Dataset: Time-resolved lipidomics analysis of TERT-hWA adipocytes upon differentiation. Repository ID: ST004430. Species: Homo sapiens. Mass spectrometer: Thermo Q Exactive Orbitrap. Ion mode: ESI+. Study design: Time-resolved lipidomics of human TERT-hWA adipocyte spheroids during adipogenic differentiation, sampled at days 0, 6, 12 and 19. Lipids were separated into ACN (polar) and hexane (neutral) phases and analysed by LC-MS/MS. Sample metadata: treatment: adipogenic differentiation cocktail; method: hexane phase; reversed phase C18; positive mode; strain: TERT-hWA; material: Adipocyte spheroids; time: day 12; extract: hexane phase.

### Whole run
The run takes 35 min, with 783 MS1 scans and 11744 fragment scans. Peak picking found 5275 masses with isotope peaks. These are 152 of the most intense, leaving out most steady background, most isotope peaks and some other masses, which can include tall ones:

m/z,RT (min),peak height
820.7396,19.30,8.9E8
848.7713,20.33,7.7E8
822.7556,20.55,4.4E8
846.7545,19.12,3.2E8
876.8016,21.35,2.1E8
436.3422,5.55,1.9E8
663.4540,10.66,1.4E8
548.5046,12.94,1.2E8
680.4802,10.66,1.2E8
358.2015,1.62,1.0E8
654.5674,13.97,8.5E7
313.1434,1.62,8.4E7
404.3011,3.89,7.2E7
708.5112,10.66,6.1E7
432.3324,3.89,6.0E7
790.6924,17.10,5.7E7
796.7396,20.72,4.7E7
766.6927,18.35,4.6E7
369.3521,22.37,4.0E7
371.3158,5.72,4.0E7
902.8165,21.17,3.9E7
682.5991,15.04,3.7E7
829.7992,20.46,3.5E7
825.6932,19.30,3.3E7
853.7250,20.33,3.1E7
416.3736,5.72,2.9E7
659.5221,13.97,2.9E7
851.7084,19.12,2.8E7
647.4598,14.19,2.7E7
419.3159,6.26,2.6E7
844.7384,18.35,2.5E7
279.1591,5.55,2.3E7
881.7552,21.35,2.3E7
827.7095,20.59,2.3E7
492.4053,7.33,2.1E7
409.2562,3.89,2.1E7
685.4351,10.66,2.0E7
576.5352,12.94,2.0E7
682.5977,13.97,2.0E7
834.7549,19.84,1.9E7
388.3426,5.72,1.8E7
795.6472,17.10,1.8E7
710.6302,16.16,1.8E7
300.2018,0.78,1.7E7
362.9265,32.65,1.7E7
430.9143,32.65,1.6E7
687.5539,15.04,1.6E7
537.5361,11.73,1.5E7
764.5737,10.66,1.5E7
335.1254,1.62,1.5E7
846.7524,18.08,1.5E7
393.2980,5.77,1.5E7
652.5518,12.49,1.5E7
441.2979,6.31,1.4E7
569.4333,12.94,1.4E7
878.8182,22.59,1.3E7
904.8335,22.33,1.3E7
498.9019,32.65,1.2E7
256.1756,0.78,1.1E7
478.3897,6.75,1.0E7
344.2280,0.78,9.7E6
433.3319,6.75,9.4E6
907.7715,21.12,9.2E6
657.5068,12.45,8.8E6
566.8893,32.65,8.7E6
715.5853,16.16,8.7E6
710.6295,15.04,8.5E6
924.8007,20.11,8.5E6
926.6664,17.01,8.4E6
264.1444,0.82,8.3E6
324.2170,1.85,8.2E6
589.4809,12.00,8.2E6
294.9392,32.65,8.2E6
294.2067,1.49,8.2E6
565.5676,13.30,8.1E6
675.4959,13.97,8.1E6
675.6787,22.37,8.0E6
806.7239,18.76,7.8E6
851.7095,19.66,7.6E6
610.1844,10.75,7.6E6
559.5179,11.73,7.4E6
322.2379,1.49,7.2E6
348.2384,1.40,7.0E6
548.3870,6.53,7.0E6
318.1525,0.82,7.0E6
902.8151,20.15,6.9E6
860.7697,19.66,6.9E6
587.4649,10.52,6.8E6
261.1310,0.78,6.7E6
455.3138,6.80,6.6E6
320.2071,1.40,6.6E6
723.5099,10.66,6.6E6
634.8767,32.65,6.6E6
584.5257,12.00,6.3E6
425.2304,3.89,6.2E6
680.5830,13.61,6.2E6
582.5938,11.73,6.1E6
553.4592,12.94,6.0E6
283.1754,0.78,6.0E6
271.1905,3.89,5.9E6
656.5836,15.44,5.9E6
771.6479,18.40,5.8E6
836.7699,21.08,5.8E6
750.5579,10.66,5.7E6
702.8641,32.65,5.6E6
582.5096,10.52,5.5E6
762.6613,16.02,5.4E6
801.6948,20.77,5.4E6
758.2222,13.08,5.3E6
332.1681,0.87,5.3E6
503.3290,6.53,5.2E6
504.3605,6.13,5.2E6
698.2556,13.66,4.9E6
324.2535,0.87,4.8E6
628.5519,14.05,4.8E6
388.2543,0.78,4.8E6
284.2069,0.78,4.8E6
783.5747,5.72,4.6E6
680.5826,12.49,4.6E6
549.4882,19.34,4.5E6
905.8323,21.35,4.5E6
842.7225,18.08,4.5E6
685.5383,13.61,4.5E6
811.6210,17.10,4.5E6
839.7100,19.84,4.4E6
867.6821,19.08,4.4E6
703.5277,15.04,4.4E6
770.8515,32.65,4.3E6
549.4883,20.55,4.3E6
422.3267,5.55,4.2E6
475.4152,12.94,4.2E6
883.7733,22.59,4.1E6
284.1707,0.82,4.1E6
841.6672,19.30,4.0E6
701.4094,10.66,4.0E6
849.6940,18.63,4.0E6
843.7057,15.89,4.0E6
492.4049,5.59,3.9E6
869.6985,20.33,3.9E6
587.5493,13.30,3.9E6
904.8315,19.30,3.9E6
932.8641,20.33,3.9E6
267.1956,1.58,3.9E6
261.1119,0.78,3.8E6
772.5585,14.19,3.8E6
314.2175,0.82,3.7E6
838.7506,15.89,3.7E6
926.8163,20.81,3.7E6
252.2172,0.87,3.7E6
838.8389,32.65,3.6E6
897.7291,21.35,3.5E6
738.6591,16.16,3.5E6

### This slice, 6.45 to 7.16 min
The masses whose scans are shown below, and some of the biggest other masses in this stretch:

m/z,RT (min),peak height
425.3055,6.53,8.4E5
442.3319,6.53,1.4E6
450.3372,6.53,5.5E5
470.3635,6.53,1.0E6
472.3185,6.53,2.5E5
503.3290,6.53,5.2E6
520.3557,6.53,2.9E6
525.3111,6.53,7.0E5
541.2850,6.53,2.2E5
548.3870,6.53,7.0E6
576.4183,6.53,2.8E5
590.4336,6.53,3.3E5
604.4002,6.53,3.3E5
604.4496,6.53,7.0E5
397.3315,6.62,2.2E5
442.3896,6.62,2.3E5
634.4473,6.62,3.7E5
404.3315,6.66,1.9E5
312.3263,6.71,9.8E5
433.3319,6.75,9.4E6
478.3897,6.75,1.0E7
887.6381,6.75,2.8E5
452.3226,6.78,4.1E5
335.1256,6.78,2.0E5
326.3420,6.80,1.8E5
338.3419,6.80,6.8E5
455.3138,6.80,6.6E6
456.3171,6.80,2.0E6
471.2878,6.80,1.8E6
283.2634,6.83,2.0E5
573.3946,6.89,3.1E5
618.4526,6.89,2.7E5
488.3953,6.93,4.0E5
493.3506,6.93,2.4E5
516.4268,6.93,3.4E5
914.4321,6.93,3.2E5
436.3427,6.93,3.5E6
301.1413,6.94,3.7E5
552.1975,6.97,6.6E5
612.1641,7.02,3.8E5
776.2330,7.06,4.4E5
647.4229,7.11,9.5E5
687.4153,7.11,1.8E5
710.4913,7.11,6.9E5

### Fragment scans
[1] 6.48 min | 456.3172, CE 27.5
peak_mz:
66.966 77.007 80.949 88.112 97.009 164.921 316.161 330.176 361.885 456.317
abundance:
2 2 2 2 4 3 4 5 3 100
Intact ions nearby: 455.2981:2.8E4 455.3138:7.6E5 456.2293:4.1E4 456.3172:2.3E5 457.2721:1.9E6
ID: Composition C27H44NaO4+; not identified further. What was isolated is the M+1 isotope of that ion.

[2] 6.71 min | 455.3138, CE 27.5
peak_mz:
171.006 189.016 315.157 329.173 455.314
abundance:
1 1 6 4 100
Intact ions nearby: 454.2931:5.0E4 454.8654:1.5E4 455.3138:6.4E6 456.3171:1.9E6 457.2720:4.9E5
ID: Ion C27H44NaO4+, likely [M+Na]+ of C27H44O4; structure open. Estimated probability 0.79.
Peak formulas, by exact mass: 455.314 = C27H44NaO4+ precursor; 329.173 = C18H26NaO4+; 315.157 = C17H24NaO4+; 189.016 = C8H6NaO4+
Candidates for C27H44O4 [M+Na]+, with the chance of each: 2-O-decyl 1-O-nonyl benzene-1,2-dicarboxylate, CCCCCCCCCCOC(=O)c1ccccc1C(=O)OCCCCCCCCC 0.43; CC(C)CCCCCCCOC(=O)c1ccccc1C(=O)OCCCCCCC(C)C 0.12; 1-O-decyl 2-O-(7-methyloctyl) benzene-1,2-dicarboxylate, CCCCCCCCCCOC(=O)c1ccccc1C(=O)OCCCCCCC(C)C 0.04; 2-O-(8-methylnonyl) 1-O-nonyl benzene-1,2-dicarboxylate, CCCCCCCCCOC(=O)c1ccccc1C(=O)OCCCCCCCC(C)C 0.03; not listed 0.38

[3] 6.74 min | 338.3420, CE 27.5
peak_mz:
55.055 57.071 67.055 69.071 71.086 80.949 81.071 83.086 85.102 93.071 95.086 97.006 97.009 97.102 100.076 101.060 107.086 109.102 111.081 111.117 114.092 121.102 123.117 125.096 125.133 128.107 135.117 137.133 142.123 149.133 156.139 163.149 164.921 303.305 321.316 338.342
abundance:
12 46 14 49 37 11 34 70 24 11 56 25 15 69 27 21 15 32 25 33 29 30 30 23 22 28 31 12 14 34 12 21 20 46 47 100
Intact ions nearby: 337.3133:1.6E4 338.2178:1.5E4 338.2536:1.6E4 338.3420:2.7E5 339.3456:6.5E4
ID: Composition C22H44NO+; not identified further. Estimated probability 1.00.
Peak formulas, by exact mass: 338.342 = C22H44NO+ precursor; 321.316 = C22H41O+ loss of NH3; 303.305 = C22H39+ loss of H2O + NH3; 163.149 = C12H19+; 156.139 = C9H18NO+; 149.133 = C11H17+; 142.123 = C8H16NO+; 137.133 = C10H17+; 135.117 = C10H15+; 128.107 = C7H14NO+; 125.133 = C9H17+; 125.096 = C8H13O+; 123.117 = C9H15+; 121.102 = C9H13+; 114.092 = C6H12NO+; 111.117 = C8H15+; 111.081 = C7H11O+; 109.102 = C8H13+; 107.086 = C8H11+; 100.076 = C5H10NO+; 97.102 = C7H13+; 95.086 = C7H11+; 93.071 = C7H9+; 85.102 = C6H13+; 83.086 = C6H11+; 81.071 = C6H9+; 71.086 = C5H11+; 69.071 = C5H9+; 67.055 = C5H7+; 57.071 = C4H9+; 55.055 = C4H7+

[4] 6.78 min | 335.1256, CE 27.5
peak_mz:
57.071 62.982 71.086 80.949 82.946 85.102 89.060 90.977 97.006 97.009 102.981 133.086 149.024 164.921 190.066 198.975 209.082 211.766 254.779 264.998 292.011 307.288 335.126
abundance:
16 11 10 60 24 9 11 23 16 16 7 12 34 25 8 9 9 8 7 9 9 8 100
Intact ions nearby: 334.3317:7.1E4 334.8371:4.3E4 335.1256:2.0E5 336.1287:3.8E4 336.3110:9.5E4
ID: Composition C19H20NaO4+; not identified further. This ion alone may not settle the call.

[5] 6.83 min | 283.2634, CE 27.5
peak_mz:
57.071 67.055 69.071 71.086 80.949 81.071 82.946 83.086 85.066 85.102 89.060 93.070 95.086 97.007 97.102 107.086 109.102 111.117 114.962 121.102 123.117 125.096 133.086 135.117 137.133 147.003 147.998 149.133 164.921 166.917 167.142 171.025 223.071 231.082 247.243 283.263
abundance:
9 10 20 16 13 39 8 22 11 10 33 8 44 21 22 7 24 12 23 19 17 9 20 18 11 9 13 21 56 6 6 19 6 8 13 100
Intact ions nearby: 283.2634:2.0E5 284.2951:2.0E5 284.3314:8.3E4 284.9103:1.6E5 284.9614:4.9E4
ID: Ion C18H35O2+, likely [M+H]+ of C18H34O2; structure open. Estimated probability 0.75.
Peak formulas, by exact mass: 283.263 = C18H35O2+ precursor; 247.243 = C18H31+ loss of 2 H2O; 149.133 = C11H17+; 137.133 = C10H17+; 135.117 = C10H15+; 125.096 = C8H13O+; 123.117 = C9H15+; 121.102 = C9H13+; 111.117 = C8H15+; 109.102 = C8H13+; 107.086 = C8H11+; 97.102 = C7H13+; 95.086 = C7H11+; 93.070 = C7H9+; 85.102 = C6H13+; 85.066 = C5H9O+; 83.086 = C6H11+; 81.071 = C6H9+; 71.086 = C5H11+; 69.071 = C5H9+; 67.055 = C5H7+; 57.071 = C4H9+

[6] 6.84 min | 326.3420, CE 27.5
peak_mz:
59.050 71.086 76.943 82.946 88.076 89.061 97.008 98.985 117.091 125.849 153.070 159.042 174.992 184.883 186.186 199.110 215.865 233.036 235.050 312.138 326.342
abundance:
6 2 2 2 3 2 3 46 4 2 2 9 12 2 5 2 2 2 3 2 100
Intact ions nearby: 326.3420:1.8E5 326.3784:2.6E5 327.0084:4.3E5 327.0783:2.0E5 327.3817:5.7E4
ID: Small ions: 117.091 C6H13O2+, 88.076 C4H10NO+, 59.050 C3H7O+. No confident formula. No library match. The spectrum may be mixed.

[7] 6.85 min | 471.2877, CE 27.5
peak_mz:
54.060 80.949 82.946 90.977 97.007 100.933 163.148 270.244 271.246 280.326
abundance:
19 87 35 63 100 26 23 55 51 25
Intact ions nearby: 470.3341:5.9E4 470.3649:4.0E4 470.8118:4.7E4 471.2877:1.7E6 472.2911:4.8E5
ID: Appears at about the same time as scan 2, and the two masses fit one molecule, C27H44O4, as [M+Na]+ there and [M+K]+ here. The ion is then C27H44KO4+.

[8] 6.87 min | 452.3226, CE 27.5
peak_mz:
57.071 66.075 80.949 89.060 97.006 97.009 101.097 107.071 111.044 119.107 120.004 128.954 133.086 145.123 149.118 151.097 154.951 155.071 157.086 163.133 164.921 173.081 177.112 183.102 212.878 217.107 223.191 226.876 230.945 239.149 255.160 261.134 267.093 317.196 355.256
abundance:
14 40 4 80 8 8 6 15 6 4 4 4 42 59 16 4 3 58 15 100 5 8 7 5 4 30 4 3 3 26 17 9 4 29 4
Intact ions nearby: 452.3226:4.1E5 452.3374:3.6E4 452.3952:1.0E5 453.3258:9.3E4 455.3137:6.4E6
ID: [M+NH4]+ of C22H42O8, probably Bis[2-(2-butoxyethoxy)ethyl] hexandioate, CCCCOCCOCCOC(=O)CCCCC(=O)OCCOCCOCCCC. Estimated probability 0.71.
Peak formulas, by exact mass: 239.149 = C10H23O6+; 217.107 = C10H17O5+; 183.102 = C10H15O3+; 177.112 = C8H17O4+; 173.081 = C8H13O4+; 163.133 = C8H19O3+ (piece *OCCOCCOCCCC); 157.086 = C8H13O3+; 155.071 = C8H11O3+; 151.097 = C6H15O4+; 149.118 = C7H17O3+; 145.123 = C8H17O2+ (piece *CCOCCOCCCC); 133.086 = C6H13O3+; 111.044 = C6H7O2+; 107.071 = C4H11O3+; 101.097 = C6H13O+ (piece *CCOCCCC); 89.060 = C4H9O2+; 57.071 = C4H9+ (piece *CCCC)
Candidates for C22H42O8 [M+NH4]+, with the chance of each: Bis[2-(2-butoxyethoxy)ethyl] hexandioate, CCCCOCCOCCOC(=O)CCCCC(=O)OCCOCCOCCCC 0.71; not listed 0.29

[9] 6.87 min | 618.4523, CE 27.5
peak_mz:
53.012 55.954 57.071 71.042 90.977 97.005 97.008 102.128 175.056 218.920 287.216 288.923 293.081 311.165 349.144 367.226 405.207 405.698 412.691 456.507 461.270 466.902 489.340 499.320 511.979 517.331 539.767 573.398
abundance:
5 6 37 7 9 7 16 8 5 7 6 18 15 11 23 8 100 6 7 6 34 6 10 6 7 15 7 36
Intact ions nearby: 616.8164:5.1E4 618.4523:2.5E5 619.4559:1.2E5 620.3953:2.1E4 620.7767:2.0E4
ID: Mass differences fit C2H7N to 573.398. Tentative formulas, best first: C40H60NO4+ 0.52. If C40H60NO4+: fragment formulas: 573.398 C38H53O4+, 489.340 C33H45O3+, 461.270 C30H37O4+, 405.207 C26H29O4+, 349.144 C22H21O4+, 311.165 C20H23O3+, 293.081 C18H13O4+, 102.128 C6H16N+, 57.071 C4H9+. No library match.

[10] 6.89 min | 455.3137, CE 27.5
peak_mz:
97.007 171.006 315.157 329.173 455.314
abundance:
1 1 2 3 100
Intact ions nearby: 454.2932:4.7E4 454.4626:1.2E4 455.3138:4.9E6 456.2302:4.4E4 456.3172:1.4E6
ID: Best ion formula, uncertain: C27H44NaO4+. Estimated probability 0.88.
Peak formulas, by exact mass: 455.314 = C27H44NaO4+ precursor; 329.173 = C18H26NaO4+; 315.157 = C17H24NaO4+
Candidates for C27H44O4 [M+Na]+, with the chance of each: CC(CCCOC(=O)c1ccccc1C(=O)OCCC(C)CC(C)(C)C)CC(C)(C)C (in silico) 0.09; CC(C)CCCCCCCOC(=O)c1ccccc1C(=O)OCCCCCCC(C)C 0.04; 2-O-(8-methylnonyl) 1-O-nonyl benzene-1,2-dicarboxylate, CCCCCCCCCOC(=O)c1ccccc1C(=O)OCCCCCCCC(C)C 0.03; CCCCCCC(CC)COC(=O)c1ccccc1C(=O)OCC(CC)CCCCC (in silico) 0.03; not listed 0.81

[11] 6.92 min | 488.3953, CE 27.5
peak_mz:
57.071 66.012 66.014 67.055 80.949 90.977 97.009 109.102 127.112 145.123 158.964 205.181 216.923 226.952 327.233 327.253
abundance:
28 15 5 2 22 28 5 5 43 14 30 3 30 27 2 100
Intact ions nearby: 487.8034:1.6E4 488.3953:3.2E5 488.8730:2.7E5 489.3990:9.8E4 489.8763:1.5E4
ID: Best ion formula, uncertain: C27H54NO6+.
Peak formulas, by exact mass: 327.253 = C19H35O4+; 145.123 = C8H17O2+; 127.112 = C8H15O+; 109.102 = C8H13+; 57.071 = C4H9+

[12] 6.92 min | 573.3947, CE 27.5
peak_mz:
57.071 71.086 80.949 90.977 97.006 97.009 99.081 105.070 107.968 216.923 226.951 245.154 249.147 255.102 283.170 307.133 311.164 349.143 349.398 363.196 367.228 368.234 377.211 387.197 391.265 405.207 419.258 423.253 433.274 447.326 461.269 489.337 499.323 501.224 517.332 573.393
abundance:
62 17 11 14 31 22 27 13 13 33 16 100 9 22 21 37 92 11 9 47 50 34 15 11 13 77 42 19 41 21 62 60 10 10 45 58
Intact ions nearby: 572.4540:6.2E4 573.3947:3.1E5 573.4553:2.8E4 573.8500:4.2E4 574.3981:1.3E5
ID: Mass differences fit C4H8 to 517.332. Tentative formulas, best first: C38H53O4+ 0.70; C31H58O7P+ 0.09. The first would be C38H52O4 as [M+H]+. If C38H53O4+: fragments: 517.332 C34H45O4+, 499.323 C34H43O3+, 489.337 C33H45O3+, 461.269 C30H37O4+, 447.326 C31H43O2+, 433.274 C29H37O3+, 423.253 C27H35O4+, 419.258 C28H35O3+, 405.207 C26H29O4+, 391.265 C27H35O2+, 387.197 C26H27O3+, 377.211 C25H29O3+, 367.228 C24H31O3+, 363.196 C24H27O3+, 311.164 C20H23O3+, 307.133 C20H19O3+, 283.170 C19H23O2+, 255.102 C16H15O3+, 245.154 C16H21O2+, 105.070 C8H9+, 99.081 C6H11O+, 71.086 C5H11+, 57.071 C4H9+. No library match.

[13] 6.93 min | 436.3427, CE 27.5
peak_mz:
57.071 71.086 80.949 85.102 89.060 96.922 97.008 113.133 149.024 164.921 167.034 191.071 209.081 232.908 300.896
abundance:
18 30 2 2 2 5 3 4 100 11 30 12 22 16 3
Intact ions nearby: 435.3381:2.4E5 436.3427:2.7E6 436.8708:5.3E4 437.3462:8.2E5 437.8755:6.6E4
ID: [M+NH4]+ of C26H42O4; a weak lead is Diisononyl phthalate, CC(C)CCCCCCOC(=O)c1ccccc1C(=O)OCCCCCCC(C)C or something close to it. Estimated probability 0.68.
Peak formulas, by exact mass: 209.081 = C11H13O4+; 191.071 = C11H11O3+; 167.034 = C8H7O4+; 149.024 = C8H5O3+; 71.086 = C5H11+; 57.071 = C4H9+
Candidates for C26H42O4 [M+NH4]+, with the chance of each: Diisononyl phthalate, CC(C)CCCCCCOC(=O)c1ccccc1C(=O)OCCCCCCC(C)C 0.27; 3-O-pentadecyl 1-O-propyl benzene-1,3-dicarboxylate, CCCCCCCCCCCCCCCOC(=O)c1cccc(C(=O)OCCC)c1 0.03; Dinonyl phthalate, CCCCCCCCCOC(=O)c1ccccc1C(=O)OCCCCCCCCC 0.03; Octyl decyl phthalate, CCCCCCCCCCOC(=O)c1ccccc1C(=O)OCCCCCCCC 0.03; not listed 0.64

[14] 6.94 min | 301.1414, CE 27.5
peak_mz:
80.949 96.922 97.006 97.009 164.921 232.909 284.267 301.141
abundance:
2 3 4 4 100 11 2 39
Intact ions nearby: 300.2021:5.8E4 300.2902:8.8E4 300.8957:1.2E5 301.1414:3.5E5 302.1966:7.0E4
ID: Composition C16H22NaO4+; not identified further. This ion alone may not settle the call. Some main peaks are unassigned, so the spectrum may be mixed.

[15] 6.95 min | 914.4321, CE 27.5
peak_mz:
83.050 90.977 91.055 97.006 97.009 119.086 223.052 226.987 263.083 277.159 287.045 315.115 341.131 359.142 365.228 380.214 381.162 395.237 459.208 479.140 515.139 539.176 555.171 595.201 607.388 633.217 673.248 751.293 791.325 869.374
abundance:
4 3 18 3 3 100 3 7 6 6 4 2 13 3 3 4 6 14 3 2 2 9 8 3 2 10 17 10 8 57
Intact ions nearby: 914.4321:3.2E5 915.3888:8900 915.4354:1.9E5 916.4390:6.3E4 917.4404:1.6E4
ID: Mass differences fit C2H7N to 869.374. Small ions: 119.086 C9H11+, 91.055 C7H7+. No confident formula. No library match.

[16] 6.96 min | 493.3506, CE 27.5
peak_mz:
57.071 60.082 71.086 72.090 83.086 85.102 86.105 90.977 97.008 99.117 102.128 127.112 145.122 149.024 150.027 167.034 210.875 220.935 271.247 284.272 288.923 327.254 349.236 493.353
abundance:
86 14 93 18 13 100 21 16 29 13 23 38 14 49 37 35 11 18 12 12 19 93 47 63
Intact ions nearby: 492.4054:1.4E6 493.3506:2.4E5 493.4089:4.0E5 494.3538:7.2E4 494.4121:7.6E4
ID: Ion C27H50NaO6+, likely [M+Na]+ of C27H50O6; structure open. Estimated probability 0.92. The spectrum may be mixed.
Peak formulas, by exact mass: 493.353 = C27H50NaO6+ precursor; 349.236 = C19H34NaO4+; 327.254 = C19H35O4+; 167.034 = C8H7O4+; 149.024 = C8H5O3+; 145.122 = C8H17O2+; 127.112 = C8H15O+; 99.117 = C7H15+; 85.102 = C6H13+; 83.086 = C6H11+; 71.086 = C5H11+; 57.071 = C4H9+

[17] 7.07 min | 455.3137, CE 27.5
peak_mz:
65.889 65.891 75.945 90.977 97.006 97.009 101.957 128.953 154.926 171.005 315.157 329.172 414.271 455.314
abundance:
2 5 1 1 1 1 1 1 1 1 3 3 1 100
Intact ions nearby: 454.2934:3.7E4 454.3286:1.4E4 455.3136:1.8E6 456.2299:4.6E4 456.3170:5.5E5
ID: Composition C27H44NaO4+; not identified further. A better scan would help confirm this.

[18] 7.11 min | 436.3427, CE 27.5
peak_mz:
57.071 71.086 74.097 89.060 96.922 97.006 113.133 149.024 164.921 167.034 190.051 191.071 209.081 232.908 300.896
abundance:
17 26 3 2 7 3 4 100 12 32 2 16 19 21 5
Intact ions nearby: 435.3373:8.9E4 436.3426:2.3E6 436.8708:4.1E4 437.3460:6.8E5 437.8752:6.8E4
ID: [M+NH4]+ of C26H42O4; a weak lead is Diisononyl phthalate, CC(C)CCCCCCOC(=O)c1ccccc1C(=O)OCCCCCCC(C)C or something close to it. Estimated probability 0.68.
Peak formulas, by exact mass: 209.081 = C11H13O4+; 191.071 = C11H11O3+; 167.034 = C8H7O4+; 149.024 = C8H5O3+; 71.086 = C5H11+; 57.071 = C4H9+
Candidates for C26H42O4 [M+NH4]+, with the chance of each: Diisononyl phthalate, CC(C)CCCCCCOC(=O)c1ccccc1C(=O)OCCCCCCC(C)C 0.27; 3-O-pentadecyl 1-O-propyl benzene-1,3-dicarboxylate, CCCCCCCCCCCCCCCOC(=O)c1cccc(C(=O)OCCC)c1 0.03; Dinonyl phthalate, CCCCCCCCCOC(=O)c1ccccc1C(=O)OCCCCCCCCC 0.03; Octyl decyl phthalate, CCCCCCCCCCOC(=O)c1ccccc1C(=O)OCCCCCCCC 0.03; not listed 0.64

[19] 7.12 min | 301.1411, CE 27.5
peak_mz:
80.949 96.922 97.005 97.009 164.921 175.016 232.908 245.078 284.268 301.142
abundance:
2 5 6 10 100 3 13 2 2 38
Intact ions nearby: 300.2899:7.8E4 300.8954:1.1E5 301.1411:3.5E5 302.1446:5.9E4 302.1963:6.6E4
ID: Composition C16H22NaO4+; not identified further. This ion alone may not settle the call. Some main peaks are unassigned, so the spectrum may be mixed.

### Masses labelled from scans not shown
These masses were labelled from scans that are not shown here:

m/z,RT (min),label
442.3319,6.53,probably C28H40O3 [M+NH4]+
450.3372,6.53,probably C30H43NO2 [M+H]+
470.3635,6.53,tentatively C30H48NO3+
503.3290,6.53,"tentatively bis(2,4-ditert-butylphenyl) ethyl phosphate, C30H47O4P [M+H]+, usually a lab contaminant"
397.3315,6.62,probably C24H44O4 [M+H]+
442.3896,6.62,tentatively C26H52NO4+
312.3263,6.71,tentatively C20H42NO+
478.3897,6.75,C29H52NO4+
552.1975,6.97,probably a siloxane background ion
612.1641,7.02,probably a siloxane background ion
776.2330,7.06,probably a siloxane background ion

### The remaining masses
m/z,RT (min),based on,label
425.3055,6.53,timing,probably [M+H]+ of the molecule that gives 442.3319 (C28H40O3)
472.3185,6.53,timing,probably [M+Na]+ of the molecule that gives 450.3372 (C30H43NO2)
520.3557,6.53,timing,"probably [M+NH4]+ of the molecule that gives 503.3290 (tentatively bis(2,4-ditert-butylphenyl) ethyl phosphate), usually a lab contaminant"
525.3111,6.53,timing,"probably [M+Na]+ of the molecule that gives 503.3290 (tentatively bis(2,4-ditert-butylphenyl) ethyl phosphate), usually a lab contaminant"
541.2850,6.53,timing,"probably [M+K]+ of the molecule that gives 503.3290 (tentatively bis(2,4-ditert-butylphenyl) ethyl phosphate), usually a lab contaminant"
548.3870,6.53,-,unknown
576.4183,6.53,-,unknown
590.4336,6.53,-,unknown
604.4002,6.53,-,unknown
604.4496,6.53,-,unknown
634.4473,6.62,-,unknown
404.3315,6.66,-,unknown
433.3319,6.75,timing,probably [M+H]+ of the molecule that gives 455.3138 (C27H44O4)
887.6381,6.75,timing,probably [2M+Na]+ of the molecule that gives 455.3138 (C27H44O4)
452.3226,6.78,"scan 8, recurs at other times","likely Bis[2-(2-butoxyethoxy)ethyl] hexandioate, C22H42O8 [M+NH4]+, usually a lab contaminant (perhaps background, or a peak's tail)"
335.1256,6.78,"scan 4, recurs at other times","probably C19H20NaO4+ (perhaps background, or a peak's tail)"
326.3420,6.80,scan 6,unknown
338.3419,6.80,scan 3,C22H44NO+
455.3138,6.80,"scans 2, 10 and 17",probably C27H44O4 [M+Na]+
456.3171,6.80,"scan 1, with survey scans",probably an isotope peak of 455.3138
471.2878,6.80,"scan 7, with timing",probably [M+K]+ of the molecule that gives 455.3138 (C27H44O4)
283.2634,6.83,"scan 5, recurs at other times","probably C18H34O2 [M+H]+ (perhaps background, or a peak's tail)"
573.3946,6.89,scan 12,unknown
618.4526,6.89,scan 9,unknown
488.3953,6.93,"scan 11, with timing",probably [M+NH4]+ of the molecule that gives 493.3506 (C27H50O6)
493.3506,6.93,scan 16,probably C27H50O6 [M+Na]+ (the spectrum may be mixed)
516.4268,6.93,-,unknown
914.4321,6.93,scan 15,unknown
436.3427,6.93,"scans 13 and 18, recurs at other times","tentatively Diisononyl phthalate or an isomer, C26H42O4 [M+NH4]+, usually a lab contaminant (perhaps background, or a peak's tail)"
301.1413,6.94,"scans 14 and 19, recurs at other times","probably C16H22NaO4+ (the spectrum may be mixed) (perhaps background, or a peak's tail)"
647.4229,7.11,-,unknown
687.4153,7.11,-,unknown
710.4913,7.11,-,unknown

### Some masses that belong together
- At 6.53 min, 4 masses probably come from one molecule, tentatively bis(2,4-ditert-butylphenyl) ethyl phosphate (C30H47O4P), usually a lab contaminant: 503.3290 [M+H]+, 525.3111 [M+Na]+, 520.3557 [M+NH4]+ and 541.2850 [M+K]+.
- At 6.53 min, 2 masses probably come from one molecule, C28H40O3: 442.3319 [M+NH4]+ and 425.3055 [M+H]+.
- At 6.53 min, 2 masses probably come from one molecule, C30H43NO2: 450.3372 [M+H]+ and 472.3185 [M+Na]+.
- At 6.80 min, 4 masses probably come from one molecule, C27H44O4: 455.3138 [M+Na]+, 433.3319 [M+H]+, 471.2878 [M+K]+ and 887.6381 [2M+Na]+.
- At 6.93 min, 2 masses probably come from one molecule, C27H50O6: 493.3506 [M+Na]+ and 488.3953 [M+NH4]+.